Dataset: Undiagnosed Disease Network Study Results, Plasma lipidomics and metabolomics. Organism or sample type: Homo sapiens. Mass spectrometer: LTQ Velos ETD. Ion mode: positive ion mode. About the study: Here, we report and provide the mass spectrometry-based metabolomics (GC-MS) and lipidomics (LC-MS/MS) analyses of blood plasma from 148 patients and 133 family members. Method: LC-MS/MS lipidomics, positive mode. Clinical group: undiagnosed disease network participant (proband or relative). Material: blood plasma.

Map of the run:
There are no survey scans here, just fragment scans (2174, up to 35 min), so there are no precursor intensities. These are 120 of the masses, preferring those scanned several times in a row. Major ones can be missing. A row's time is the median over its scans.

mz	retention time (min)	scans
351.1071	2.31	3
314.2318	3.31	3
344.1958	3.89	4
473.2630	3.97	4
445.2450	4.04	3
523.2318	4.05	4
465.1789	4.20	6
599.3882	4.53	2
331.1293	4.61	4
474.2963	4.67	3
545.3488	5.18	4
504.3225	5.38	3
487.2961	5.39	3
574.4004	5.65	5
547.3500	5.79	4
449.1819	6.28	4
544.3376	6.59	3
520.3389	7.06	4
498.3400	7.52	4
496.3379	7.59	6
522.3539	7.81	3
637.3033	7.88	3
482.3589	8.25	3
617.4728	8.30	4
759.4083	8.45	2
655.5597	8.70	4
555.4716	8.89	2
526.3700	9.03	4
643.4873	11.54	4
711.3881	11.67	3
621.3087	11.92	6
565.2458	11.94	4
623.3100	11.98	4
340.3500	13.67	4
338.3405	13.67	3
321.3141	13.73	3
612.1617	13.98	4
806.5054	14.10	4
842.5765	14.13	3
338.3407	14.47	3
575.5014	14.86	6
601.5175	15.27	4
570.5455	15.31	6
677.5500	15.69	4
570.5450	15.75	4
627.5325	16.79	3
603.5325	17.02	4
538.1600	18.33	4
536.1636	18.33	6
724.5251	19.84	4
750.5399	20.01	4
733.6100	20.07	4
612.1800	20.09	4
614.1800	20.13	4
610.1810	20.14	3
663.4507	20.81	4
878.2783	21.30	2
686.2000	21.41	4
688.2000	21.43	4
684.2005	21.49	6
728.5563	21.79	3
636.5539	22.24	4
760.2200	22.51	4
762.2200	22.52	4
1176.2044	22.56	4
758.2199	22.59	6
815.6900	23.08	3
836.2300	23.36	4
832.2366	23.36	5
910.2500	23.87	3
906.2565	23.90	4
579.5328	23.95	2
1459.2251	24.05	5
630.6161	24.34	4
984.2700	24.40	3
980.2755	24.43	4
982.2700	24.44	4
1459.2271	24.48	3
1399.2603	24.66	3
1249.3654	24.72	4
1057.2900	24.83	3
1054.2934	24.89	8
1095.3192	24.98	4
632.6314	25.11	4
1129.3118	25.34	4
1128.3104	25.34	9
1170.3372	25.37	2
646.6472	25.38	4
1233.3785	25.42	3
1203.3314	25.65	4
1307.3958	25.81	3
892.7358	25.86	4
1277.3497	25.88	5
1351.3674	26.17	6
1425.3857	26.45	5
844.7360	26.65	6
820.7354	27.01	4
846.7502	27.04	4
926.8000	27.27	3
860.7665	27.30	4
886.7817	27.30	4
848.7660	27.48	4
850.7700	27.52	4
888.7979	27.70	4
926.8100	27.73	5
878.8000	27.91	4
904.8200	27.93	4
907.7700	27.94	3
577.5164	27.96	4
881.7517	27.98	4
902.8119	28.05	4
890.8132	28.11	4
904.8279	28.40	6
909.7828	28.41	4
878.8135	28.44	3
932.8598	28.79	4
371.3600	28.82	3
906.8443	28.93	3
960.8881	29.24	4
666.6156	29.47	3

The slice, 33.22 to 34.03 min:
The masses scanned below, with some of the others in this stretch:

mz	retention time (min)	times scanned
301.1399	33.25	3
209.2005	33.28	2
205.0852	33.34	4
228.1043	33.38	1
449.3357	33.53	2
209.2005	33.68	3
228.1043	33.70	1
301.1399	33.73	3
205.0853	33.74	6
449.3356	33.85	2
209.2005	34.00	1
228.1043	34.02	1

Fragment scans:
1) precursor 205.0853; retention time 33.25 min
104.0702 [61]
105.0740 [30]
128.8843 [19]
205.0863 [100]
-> The ion is C12H13O3+. A better scan would help confirm this.

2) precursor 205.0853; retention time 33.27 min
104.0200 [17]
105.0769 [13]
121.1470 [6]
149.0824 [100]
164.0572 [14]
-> Ion formula probably C12H13O3+. A better scan would help confirm this. Some main peaks are unassigned, so the spectrum may be mixed.

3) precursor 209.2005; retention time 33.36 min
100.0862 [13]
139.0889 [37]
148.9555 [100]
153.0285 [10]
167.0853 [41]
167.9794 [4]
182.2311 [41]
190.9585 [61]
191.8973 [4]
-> Formula: undetermined. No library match.

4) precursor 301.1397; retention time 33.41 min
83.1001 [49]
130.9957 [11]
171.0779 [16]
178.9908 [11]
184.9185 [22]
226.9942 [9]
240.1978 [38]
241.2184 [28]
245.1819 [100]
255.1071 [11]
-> Ion formula probably C16H22NaO4+. A better scan would help confirm this.

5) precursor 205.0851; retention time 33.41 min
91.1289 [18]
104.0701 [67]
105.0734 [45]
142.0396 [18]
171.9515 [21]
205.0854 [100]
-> Ion formula probably C12H13O3+. A better scan would help confirm this.

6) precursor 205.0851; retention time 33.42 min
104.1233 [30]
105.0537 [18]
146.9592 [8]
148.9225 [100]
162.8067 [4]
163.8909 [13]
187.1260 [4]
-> Ion formula probably C12H13O3+. A better scan would help confirm this. Some main peaks are unassigned, so the spectrum may be mixed.

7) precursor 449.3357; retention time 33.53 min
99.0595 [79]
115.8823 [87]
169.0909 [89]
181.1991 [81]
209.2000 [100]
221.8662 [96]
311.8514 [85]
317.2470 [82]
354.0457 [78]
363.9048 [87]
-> Ion formula probably C26H45N2O4+.

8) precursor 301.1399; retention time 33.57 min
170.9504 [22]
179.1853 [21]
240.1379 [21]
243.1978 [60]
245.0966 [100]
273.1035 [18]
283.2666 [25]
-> Ion formula probably C16H22NaO4+. A better scan would help confirm this.

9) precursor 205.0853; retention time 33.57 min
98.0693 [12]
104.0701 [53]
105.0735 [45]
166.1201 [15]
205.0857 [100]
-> Ion formula probably C12H13O3+. A better scan would help confirm this.

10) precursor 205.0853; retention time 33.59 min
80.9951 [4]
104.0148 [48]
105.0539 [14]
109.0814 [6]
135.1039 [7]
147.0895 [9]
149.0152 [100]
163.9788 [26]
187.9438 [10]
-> Ion formula probably C12H13O3+. A better scan would help confirm this. Some main peaks are unassigned, so the spectrum may be mixed.

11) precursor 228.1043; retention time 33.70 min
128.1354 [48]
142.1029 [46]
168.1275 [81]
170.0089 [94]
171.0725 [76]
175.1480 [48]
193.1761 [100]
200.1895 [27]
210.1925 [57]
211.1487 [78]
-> Ion formula probably C11H18NO2S+. A better scan would help confirm this. Some main peaks are unassigned, so the spectrum may be mixed.

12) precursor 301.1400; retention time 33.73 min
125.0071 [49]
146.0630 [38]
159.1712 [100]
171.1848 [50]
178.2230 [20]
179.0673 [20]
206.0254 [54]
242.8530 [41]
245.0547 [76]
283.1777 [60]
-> Ion formula probably C16H22NaO4+. A better scan would help confirm this.

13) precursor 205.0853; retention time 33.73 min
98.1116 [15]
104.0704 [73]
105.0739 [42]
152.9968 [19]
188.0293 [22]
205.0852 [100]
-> Ion formula probably C12H13O3+. A better scan would help confirm this.

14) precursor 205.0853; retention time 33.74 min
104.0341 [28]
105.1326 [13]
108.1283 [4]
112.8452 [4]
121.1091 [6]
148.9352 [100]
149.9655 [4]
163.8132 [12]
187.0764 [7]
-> Ion formula probably C12H13O3+. A better scan would help confirm this. Some main peaks are unassigned, so the spectrum may be mixed.

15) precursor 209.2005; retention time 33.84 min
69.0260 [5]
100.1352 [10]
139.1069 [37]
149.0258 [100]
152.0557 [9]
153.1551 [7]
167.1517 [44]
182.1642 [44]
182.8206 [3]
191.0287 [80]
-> Likely siloxane background ion. A better scan would help confirm this. Estimated probability 0.93.

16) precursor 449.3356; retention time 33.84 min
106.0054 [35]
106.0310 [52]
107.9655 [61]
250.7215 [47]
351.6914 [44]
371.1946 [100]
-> Ion formula probably C26H45N2O4+. A better scan would help confirm this.

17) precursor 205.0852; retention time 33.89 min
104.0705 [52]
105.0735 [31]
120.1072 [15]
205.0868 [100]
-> Ion formula probably C12H13O3+. A better scan would help confirm this.

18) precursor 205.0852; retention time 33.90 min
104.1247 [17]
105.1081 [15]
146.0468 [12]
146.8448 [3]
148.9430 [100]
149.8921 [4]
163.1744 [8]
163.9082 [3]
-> Ion formula probably C12H13O3+. A better scan would help confirm this. Some main peaks are unassigned, so the spectrum may be mixed.

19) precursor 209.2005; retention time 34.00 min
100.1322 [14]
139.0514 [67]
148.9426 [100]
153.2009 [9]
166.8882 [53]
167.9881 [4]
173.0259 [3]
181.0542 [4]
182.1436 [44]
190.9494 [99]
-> Likely siloxane background ion. A better scan would help confirm this. Estimated probability 0.93.

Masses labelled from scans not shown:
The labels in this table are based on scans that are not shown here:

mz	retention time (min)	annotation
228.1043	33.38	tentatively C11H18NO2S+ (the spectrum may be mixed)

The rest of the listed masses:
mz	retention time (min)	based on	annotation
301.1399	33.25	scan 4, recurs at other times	tentatively C16H22NaO4+ (perhaps background, or a peak's tail)
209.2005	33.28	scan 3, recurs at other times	unknown (perhaps background, or a peak's tail)
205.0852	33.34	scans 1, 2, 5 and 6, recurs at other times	probably C12H13O3+ (perhaps background, or a peak's tail)
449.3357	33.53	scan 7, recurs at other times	tentatively C26H45N2O4+ (perhaps background, or a peak's tail)
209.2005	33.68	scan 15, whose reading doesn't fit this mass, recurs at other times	unknown (perhaps background, or a peak's tail)
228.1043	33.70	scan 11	tentatively C11H18NO2S+ (the spectrum may be mixed)
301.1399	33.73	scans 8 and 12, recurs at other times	tentatively C16H22NaO4+ (perhaps background, or a peak's tail)
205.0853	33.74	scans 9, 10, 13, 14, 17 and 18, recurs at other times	tentatively C12H13O3+ (perhaps background, or a peak's tail)
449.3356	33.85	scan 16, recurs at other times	tentatively C26H45N2O4+ (perhaps background, or a peak's tail)
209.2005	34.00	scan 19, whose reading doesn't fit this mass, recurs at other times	unknown (perhaps background, or a peak's tail)
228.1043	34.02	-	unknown